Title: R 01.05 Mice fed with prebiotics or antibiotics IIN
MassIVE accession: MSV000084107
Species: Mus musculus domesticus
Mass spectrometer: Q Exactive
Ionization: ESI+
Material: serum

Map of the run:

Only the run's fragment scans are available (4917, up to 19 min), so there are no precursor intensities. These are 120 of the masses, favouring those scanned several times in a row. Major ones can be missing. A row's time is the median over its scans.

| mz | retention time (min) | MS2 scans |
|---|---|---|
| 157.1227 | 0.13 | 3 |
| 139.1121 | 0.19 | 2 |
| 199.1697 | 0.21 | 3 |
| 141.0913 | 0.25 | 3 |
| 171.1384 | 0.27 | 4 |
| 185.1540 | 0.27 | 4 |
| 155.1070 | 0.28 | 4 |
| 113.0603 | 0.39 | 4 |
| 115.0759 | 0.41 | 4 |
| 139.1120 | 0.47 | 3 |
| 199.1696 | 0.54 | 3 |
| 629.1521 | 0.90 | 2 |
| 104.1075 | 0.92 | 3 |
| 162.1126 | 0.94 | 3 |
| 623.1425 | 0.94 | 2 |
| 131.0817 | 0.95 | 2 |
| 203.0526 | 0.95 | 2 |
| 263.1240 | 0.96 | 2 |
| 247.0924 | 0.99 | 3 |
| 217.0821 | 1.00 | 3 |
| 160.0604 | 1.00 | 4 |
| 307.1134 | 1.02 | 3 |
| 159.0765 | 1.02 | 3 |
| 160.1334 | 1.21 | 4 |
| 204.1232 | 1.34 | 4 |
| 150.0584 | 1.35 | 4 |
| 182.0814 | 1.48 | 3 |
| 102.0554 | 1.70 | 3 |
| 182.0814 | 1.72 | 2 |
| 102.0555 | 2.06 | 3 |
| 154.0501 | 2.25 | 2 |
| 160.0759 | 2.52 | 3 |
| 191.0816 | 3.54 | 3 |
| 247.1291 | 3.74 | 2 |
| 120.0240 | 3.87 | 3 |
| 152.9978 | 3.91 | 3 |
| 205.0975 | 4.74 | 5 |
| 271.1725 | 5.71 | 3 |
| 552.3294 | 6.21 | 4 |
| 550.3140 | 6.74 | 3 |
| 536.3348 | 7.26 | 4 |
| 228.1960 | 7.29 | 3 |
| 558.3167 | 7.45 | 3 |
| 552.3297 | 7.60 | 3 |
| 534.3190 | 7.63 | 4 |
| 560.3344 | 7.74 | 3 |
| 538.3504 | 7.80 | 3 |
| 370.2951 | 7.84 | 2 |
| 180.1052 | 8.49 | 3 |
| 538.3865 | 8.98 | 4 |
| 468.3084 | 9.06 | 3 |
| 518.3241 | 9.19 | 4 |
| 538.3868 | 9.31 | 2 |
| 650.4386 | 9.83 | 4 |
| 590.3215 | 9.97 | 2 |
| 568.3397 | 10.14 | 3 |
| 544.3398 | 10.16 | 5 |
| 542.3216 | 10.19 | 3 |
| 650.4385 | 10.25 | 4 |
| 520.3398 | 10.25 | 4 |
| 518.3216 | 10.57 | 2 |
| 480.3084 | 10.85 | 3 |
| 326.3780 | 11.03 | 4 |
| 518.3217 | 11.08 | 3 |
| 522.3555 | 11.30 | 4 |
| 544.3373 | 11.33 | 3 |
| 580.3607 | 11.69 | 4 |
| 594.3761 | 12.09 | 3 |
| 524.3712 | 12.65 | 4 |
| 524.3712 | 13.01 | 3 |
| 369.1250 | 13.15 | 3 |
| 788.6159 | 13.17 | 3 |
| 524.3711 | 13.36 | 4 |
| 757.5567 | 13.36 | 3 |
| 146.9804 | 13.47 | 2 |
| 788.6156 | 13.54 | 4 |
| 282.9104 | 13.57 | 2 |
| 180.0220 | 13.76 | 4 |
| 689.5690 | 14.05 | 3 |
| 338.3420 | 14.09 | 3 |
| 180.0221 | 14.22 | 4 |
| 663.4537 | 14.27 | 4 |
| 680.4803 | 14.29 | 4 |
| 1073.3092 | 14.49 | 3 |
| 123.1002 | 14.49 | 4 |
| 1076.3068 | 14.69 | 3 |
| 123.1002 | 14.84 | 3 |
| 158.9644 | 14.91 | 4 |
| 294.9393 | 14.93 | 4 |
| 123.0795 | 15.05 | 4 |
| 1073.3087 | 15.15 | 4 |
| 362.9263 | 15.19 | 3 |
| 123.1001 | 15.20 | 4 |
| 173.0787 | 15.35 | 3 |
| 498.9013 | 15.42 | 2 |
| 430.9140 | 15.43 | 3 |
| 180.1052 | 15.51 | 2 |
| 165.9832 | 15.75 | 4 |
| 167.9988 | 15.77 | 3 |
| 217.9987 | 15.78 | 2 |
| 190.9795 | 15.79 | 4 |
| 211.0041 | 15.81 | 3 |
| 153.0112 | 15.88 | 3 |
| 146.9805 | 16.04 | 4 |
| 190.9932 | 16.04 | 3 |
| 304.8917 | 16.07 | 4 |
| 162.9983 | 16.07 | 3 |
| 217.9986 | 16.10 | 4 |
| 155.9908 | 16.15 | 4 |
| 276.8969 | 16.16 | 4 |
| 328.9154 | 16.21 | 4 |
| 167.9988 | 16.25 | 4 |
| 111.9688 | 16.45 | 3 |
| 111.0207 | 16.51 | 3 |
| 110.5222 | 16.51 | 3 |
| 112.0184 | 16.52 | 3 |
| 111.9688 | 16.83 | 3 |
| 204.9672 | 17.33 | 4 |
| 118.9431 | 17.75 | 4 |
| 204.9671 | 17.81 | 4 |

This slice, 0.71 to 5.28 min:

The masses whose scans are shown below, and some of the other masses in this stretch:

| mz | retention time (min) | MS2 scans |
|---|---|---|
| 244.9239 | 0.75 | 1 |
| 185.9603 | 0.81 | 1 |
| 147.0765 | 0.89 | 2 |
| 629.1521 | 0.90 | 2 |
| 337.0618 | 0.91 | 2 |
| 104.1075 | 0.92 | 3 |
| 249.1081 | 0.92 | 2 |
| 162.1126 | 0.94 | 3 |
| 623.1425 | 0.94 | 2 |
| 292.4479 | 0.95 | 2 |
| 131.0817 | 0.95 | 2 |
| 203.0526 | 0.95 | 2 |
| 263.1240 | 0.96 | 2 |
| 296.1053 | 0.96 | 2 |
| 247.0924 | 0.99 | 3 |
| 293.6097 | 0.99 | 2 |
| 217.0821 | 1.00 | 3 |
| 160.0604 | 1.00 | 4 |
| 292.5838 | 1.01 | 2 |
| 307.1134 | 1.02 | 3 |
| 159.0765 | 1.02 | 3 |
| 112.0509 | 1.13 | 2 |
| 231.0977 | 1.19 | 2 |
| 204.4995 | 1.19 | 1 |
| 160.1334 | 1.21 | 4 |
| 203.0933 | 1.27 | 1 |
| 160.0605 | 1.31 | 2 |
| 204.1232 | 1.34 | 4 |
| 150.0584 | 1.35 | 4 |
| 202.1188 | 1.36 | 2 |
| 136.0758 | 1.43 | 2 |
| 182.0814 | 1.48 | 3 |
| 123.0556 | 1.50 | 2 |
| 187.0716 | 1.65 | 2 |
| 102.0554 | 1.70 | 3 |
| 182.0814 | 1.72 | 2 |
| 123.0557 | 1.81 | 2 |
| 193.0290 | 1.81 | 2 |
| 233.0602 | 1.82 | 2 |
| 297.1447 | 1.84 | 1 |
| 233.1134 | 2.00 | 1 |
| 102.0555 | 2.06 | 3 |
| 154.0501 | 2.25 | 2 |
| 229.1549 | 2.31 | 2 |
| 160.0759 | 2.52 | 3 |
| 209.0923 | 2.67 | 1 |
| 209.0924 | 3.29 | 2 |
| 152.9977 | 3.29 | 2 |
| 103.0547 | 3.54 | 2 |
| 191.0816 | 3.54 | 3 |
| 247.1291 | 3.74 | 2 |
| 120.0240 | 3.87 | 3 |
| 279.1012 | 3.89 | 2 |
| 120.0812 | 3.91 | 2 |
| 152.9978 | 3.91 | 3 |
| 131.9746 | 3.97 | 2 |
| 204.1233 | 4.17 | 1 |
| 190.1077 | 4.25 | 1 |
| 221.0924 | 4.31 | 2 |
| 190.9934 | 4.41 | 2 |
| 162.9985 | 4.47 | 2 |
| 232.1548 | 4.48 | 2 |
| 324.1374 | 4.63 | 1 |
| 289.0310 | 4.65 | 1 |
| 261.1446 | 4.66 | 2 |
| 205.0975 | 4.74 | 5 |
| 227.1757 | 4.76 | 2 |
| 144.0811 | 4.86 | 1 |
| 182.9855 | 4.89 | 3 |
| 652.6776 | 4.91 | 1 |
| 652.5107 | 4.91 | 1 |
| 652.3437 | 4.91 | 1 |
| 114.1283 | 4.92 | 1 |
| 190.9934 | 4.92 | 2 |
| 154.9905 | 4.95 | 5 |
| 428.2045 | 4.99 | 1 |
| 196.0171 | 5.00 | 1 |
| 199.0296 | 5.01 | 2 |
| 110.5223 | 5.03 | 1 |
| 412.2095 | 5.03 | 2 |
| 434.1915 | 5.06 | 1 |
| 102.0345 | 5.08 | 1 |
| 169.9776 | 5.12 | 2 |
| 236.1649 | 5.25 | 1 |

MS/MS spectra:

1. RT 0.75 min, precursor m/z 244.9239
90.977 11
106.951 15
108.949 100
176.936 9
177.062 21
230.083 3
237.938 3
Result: Reads as inorganic or metal-containing ion.

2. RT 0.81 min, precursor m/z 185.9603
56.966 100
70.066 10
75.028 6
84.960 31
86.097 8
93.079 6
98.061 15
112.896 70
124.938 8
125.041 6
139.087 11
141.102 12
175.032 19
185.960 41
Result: No formula scored well. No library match.

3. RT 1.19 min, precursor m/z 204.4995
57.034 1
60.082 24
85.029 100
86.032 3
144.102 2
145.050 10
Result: No formula scored well. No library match.

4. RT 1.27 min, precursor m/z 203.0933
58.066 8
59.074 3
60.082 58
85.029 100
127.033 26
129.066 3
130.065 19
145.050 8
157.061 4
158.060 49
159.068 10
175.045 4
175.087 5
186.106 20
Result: No formula scored well. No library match.

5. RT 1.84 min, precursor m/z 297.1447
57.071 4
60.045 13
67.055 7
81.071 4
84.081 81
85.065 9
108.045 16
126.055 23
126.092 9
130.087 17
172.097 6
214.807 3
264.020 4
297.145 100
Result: Ion formula C14H21N2O5+; adduct and structure open.
Ranked candidates:
- CC(=O)NC(CCCC[n+]1ccc(CO)c(O)c1)C(=O)O as [M]+ (10%)
- CC(=O)NC(CCCC[n+]1cc(O)cc(CO)c1)C(=O)O as [M]+ (8%)
- CC(=O)NC(CCCC[n+]1cc([O-])ccc1CO)C(=O)O as [M]+ (7%)
- something else (75%)
Fragment ions:
- 57.071: C4H9+
- 60.045: C2H6NO+
- 67.055: C5H7+
- 81.071: C6H9+
- 84.081: C5H10N+
- 85.065: C5H9O+
- 108.045: C6H6NO+ (loss of C8H15NO4)
- 126.055: C6H8NO2+ (loss of C8H13NO3)
- 126.092: C7H12NO+ (loss of C7H9NO4)
- 130.087: C6H12NO2+ (loss of C8H9NO3)
- 172.097: C8H14NO3+ (loss of C6H7NO2)
- 297.145: precursor

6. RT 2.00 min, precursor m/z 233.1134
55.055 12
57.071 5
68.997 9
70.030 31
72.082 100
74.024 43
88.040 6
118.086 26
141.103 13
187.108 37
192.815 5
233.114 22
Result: C9H17N2O5+; most likely C9H16N2O5 as [M+H]+. No structure assigned.
Ranked candidates for C9H16N2O5 [M+H]+:
- CC(C)C(NC(=O)CC(N)C(=O)O)C(=O)O (46%)
- Aspartyl-Valine, CC(C)C(NC(=O)C(N)CC(=O)O)C(=O)O (17%)
- something else (37%)
Fragment ions:
- 55.055: C4H7+ (loss of C5H10N2O5)
- 57.071: C4H9+ (loss of C5H8N2O5)
- 68.997: C3HO2+ (loss of C6H16N2O3)
- 70.030: C3H4NO+ (loss of C6H13NO4)
- 72.082: C4H10N+ (loss of C5H7NO5)
- 74.024: C2H4NO2+ (loss of C7H13NO3)
- 88.040: C3H6NO2+ (loss of C6H11NO3)
- 118.086: C5H12NO2+ (loss of C4H5NO3)
- 141.103: C7H13N2O+ (loss of C2H4O4)
- 187.108: C8H15N2O3+ (loss of CH2O2)
- 233.114: precursor

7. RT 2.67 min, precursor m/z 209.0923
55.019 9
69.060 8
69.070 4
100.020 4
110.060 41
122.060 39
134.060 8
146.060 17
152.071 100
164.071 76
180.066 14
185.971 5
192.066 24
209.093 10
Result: Ion formula C10H13N2O3+; adduct and structure open.
Ranked candidates for C10H12N2O3 [M+H]+:
- Formyl-5-hydroxykynurenamine, NCCC(=O)c1cc(O)ccc1NC=O (25%)
- something else (75%)
Fragment ions:
- 55.019: C3H3O+ (loss of C7H10N2O2)
- 69.070: C5H9+ (loss of C5H4N2O3)
- 110.060: C6H8NO+ (loss of C4H5NO2)
- 122.060: C7H8NO+ (loss of C3H5NO2)
- 134.060: C8H8NO+ (loss of C2H5NO2)
- 146.060: C9H8NO+ (loss of CH5NO2)
- 152.071: C8H10NO2+ (loss of C2H3NO)
- 164.071: C9H10NO2+ (loss of CH3NO)
- 180.066: C9H10NO3+ (loss of CH3N)
- 192.066: C10H10NO3+ (loss of NH3)
- 209.093: precursor

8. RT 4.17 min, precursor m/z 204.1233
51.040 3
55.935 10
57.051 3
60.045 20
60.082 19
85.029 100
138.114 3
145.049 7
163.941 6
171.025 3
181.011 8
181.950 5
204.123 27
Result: Ion formula C9H18NO4+; adduct and structure open. A better scan would help confirm this.
Fragment ions:
- 60.045: C2H6NO+ (loss of C7H12O3)
- 60.082: C3H10N+ (loss of C6H8O4)
- 85.029: C4H5O2+ (loss of C5H13NO2)
- 145.049: C6H9O4+ (loss of C3H9N)
- 204.123: precursor

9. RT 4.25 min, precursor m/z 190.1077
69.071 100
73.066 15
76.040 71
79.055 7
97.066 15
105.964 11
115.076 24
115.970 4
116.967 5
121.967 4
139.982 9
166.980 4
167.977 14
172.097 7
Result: Ion formula C8H16NO4+; adduct and structure open. Likely class: Carboxylic acids and derivatives.
Fragment ions:
- 69.071: C5H9+ (loss of C3H7NO4)
- 73.066: C4H9O+ (loss of C4H7NO3)
- 76.040: C2H6NO2+ (loss of C6H10O2)
- 79.055: C6H7+
- 97.066: C6H9O+ (loss of C2H7NO3)
- 115.076: C6H11O2+ (loss of C2H5NO2)
- 172.097: C8H14NO3+ (loss of H2O)

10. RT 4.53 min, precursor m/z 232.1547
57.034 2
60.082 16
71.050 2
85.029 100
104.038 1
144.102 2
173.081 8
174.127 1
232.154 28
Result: CAR 4:0, C11H22NO4, [M]+ (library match).
Fragment ions:
- 57.034: C3H5O+ (loss of C8H17NO3)
- 60.082: C3H10N+ (loss of C8H12O4)
- 71.050: C4H7O+ (loss of C7H15NO3)
- 85.029: C4H5O2+ (loss of C7H17NO2)
- 144.102: C7H14NO2+ (loss of C4H8O2)
- 173.081: C8H13O4+ (loss of C3H9N)
- 232.154: precursor

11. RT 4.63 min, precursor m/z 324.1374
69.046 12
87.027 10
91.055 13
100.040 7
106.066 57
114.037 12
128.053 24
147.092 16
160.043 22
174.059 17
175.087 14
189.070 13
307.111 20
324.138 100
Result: Ion formula C15H22N3O3S+; adduct and structure open. Likely class: Carboxylic acids and derivatives.
Fragment ions:
- 69.046: C3H5N2+
- 87.027: C4H7S+
- 91.055: C7H7+
- 100.040: C4H6NO2+
- 106.066: C7H8N+
- 114.037: C5H8NS+
- 128.053: C6H10NS+ (loss of C9H12N2O3)
- 147.092: C9H11N2+ (loss of C6H11NO3S)
- 160.043: C6H10NO2S+ (loss of C9H12N2O)
- 174.059: C7H12NO2S+ (loss of C8H10N2O)
- 175.087: C10H11N2O+ (loss of C5H11NO2S)
- 189.070: C7H13N2O2S+ (loss of C8H9NO)
- 324.138: precursor

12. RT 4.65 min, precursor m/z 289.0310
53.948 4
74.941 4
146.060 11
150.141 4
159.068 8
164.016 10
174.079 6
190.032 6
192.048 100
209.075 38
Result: Losses from the precursor: SO3 to 209.075. Candidate ion formulas, none certain: C10H13N2O4S2+, score 0.12. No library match.

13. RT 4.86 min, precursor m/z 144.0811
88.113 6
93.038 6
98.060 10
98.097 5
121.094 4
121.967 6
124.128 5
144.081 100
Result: Tentative composition C10H10N+. A better scan would help confirm this.

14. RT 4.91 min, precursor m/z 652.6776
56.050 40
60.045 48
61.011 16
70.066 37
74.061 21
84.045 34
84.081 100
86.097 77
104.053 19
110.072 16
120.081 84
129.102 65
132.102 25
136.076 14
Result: Candidate ion formulas, none certain: C46H86N+, score 0.25. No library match.

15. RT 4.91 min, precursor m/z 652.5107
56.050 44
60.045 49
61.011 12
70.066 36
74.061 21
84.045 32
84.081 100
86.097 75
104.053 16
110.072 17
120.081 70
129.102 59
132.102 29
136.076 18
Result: No formula scored well. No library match.

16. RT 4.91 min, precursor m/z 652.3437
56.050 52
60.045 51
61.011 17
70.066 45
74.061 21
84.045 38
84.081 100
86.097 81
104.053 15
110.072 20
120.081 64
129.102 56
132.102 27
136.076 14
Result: No formula scored well. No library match.

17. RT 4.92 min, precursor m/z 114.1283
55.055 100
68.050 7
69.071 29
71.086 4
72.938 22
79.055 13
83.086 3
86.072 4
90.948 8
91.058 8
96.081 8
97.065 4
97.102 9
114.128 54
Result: Tentative composition C7H16N+.
Fragment ions:
- 55.055: C4H7+ (loss of C3H9N)
- 69.071: C5H9+ (loss of C2H7N)
- 71.086: C5H11+ (loss of C2H5N)
- 97.102: C7H13+ (loss of NH3)
- 114.128: precursor

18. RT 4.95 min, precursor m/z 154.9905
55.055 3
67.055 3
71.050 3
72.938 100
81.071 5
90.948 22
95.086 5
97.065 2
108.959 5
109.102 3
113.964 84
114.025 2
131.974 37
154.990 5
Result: Reads as inorganic or metal-containing ion.

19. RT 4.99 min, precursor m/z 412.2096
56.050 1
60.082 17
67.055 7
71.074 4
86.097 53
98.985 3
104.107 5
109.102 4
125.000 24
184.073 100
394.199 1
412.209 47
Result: Tentatively the lipid LPC 9:1;O (C17H34NO8P, [M+H]+).
Fragment ions:
- 60.082: C3H10N+
- 67.055: C5H7+
- 86.097: C5H12N+
- 104.107: C5H14NO+
- 125.000: C2H6O4P+
- 184.073: C5H15NO4P+
- 412.209: precursor

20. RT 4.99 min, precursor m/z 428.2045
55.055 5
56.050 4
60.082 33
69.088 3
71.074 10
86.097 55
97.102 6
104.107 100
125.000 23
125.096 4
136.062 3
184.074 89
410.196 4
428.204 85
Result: Probably LPC 9:1;O2, C17H34NO9P, as [M+H]+.
Fragment ions:
- 55.055: C4H7+
- 60.082: C3H10N+
- 86.097: C5H12N+
- 97.102: C7H13+
- 104.107: C5H14NO+
- 125.000: C2H6O4P+
- 184.074: C5H15NO4P+
- 428.204: precursor

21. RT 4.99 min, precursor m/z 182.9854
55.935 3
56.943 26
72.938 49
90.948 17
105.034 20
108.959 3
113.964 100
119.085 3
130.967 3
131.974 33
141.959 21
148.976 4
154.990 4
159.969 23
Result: Reads as inorganic or metal-containing ion.

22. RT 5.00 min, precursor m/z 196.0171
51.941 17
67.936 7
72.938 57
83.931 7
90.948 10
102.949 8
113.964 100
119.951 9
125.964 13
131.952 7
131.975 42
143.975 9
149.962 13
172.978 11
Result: Reads as inorganic or metal-containing ion.

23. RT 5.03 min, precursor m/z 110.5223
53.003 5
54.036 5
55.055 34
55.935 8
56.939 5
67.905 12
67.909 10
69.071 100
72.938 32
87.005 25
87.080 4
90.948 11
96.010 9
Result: Reads as inorganic or metal-containing ion. A better scan would help confirm this.

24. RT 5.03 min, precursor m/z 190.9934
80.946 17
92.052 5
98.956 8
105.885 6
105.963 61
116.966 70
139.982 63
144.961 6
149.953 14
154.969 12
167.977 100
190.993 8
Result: Reads as inorganic or metal-containing ion.

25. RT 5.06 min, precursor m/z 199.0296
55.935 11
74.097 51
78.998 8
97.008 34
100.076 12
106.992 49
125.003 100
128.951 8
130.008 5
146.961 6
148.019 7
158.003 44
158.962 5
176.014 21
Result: No formula scored well. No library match.

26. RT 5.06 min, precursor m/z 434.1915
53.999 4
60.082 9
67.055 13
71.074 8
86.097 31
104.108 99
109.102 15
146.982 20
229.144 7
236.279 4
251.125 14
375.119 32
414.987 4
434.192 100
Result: Comes out with scan 19, and the two masses fit one molecule, C17H34NO8P, as [M+H]+ there and [M+Na]+ here. Tentatively the lipid LPC 9:1;O (C17H34NO8P, [M+Na]+).
Fragment ions:
- 60.082: C3H10N+
- 67.055: C5H7+
- 86.097: C5H12N+
- 104.108: C5H14NO+
- 109.102: C8H13+
- 146.982: C2H5NaO4P+
- 229.144: C12H21O4+
- 375.119: C14H25NaO8P+ (loss of C3H9N)
- 434.192: precursor

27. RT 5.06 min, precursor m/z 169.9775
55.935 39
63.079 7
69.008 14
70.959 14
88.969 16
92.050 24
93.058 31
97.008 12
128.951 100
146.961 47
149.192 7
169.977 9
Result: Reads as inorganic or metal-containing ion.

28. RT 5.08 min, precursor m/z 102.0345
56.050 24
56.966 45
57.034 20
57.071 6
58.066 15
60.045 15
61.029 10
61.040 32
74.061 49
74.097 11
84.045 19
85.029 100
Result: No formula scored well. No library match.

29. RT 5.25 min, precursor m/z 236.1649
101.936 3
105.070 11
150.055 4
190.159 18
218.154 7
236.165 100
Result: C14H22NO2+; most likely C14H21NO2 as [M+H]+. No structure assigned. Likely class: Carboxylic acids and derivatives.
Ranked candidates for C14H21NO2 [M+H]+:
- 4-methyl-2-(2-phenylethylamino)pentanoic acid, CC(C)CC(NCCc1ccccc1)C(=O)O (35%)
- something else (65%)
Fragment ions:
- 105.070: C8H9+ (loss of C6H13NO2)
- 150.055: C8H8NO2+ (loss of C6H14)
- 190.159: C13H20N+ (loss of CH2O2)
- 218.154: C14H20NO+ (loss of H2O)
- 236.165: precursor

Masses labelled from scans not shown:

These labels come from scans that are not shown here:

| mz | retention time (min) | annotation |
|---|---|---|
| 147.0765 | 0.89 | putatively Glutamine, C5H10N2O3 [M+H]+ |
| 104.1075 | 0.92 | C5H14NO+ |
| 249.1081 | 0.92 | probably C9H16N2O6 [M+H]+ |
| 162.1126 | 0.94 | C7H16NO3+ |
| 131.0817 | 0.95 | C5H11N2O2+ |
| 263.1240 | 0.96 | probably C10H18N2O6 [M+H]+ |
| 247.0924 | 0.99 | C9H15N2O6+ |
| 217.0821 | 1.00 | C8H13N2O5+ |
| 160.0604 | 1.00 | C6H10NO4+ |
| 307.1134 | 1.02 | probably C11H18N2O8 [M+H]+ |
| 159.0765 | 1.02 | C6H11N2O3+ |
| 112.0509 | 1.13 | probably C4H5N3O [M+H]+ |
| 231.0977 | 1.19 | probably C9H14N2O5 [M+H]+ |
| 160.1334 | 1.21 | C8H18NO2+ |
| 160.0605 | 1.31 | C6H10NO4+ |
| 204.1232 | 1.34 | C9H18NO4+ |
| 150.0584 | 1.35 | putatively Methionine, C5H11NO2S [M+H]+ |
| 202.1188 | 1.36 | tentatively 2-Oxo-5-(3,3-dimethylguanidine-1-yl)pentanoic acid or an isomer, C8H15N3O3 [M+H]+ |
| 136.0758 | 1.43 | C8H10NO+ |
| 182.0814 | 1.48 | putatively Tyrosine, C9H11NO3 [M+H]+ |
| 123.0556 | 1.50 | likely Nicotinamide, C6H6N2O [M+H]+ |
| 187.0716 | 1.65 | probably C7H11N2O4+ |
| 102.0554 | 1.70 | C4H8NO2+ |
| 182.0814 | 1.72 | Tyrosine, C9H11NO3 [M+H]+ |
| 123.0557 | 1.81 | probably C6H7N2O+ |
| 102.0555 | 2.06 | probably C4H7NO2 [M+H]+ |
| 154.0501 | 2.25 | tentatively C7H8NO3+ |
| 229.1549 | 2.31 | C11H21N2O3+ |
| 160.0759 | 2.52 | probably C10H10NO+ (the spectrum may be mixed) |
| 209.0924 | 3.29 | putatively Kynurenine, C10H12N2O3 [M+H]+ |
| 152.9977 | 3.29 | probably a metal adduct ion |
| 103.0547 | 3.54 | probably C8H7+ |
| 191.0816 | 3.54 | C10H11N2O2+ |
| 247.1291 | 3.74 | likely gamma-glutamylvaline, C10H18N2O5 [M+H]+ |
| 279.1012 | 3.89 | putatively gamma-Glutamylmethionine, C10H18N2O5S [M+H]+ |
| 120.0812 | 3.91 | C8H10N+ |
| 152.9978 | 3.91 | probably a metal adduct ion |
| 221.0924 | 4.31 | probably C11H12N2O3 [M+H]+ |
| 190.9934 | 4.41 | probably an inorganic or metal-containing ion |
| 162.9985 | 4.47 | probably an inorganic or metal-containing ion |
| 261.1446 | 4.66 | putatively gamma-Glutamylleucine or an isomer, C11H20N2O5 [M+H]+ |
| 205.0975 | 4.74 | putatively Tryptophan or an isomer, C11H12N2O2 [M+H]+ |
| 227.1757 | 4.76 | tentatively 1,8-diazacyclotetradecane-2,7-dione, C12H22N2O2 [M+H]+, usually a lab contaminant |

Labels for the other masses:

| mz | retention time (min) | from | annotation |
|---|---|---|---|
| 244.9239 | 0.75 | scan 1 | probably an inorganic or metal-containing ion |
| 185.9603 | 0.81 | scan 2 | unlabelled |
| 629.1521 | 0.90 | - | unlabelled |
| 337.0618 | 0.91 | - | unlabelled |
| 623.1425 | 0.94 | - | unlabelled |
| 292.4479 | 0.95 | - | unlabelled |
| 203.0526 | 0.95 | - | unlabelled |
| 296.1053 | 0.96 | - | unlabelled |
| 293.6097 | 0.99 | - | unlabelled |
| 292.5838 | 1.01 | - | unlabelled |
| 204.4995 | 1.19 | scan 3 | unlabelled |
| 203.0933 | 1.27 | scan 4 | unlabelled |
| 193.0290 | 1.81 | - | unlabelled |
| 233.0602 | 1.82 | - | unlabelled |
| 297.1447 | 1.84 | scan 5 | C14H21N2O5+ |
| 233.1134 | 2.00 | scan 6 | probably C9H16N2O5 [M+H]+ |
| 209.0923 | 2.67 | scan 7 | C10H13N2O3+ |
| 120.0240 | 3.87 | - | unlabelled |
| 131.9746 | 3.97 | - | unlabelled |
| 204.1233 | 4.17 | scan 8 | probably C9H18NO4+ |
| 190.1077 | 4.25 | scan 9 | C8H16NO4+ |
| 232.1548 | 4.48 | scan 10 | putatively CAR 4:0, C11H22NO4 [M]+ |
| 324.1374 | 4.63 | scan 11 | C15H22N3O3S+ |
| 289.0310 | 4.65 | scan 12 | unlabelled |
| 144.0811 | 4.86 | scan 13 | tentatively C10H10N+ |
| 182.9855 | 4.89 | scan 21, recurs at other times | probably an inorganic or metal-containing ion (perhaps background, or a peak's tail) |
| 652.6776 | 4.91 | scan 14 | unlabelled |
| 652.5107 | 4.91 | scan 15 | unlabelled |
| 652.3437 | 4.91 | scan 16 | unlabelled |
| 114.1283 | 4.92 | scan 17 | tentatively C7H16N+ |
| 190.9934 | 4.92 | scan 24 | probably an inorganic or metal-containing ion |
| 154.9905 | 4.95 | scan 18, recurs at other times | probably an inorganic or metal-containing ion (perhaps background, or a peak's tail) |
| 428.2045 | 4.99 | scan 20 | likely LPC 9:1;O2, C17H34NO9P [M+H]+ |
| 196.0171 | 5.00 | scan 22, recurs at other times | probably an inorganic or metal-containing ion (perhaps background, or a peak's tail) |
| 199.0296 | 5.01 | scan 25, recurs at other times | unlabelled (perhaps background, or a peak's tail) |
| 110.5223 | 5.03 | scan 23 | probably an inorganic or metal-containing ion |
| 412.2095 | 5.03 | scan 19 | tentatively LPC 9:1;O, C17H34NO8P [M+H]+ |
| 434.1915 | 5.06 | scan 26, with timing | probably [M+Na]+ of the molecule that gives 412.2095 (tentatively LPC 9:1;O) |
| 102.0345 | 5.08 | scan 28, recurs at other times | unlabelled (perhaps background, or a peak's tail) |
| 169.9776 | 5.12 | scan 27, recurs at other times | probably an inorganic or metal-containing ion (perhaps background, or a peak's tail) |
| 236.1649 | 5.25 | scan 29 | probably C14H21NO2 [M+H]+ |

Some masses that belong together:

- At 5.03 min, 2 masses probably come from one molecule, tentatively LPC 9:1;O (C17H34NO8P): 412.2095 [M+H]+ and 434.1915 [M+Na]+.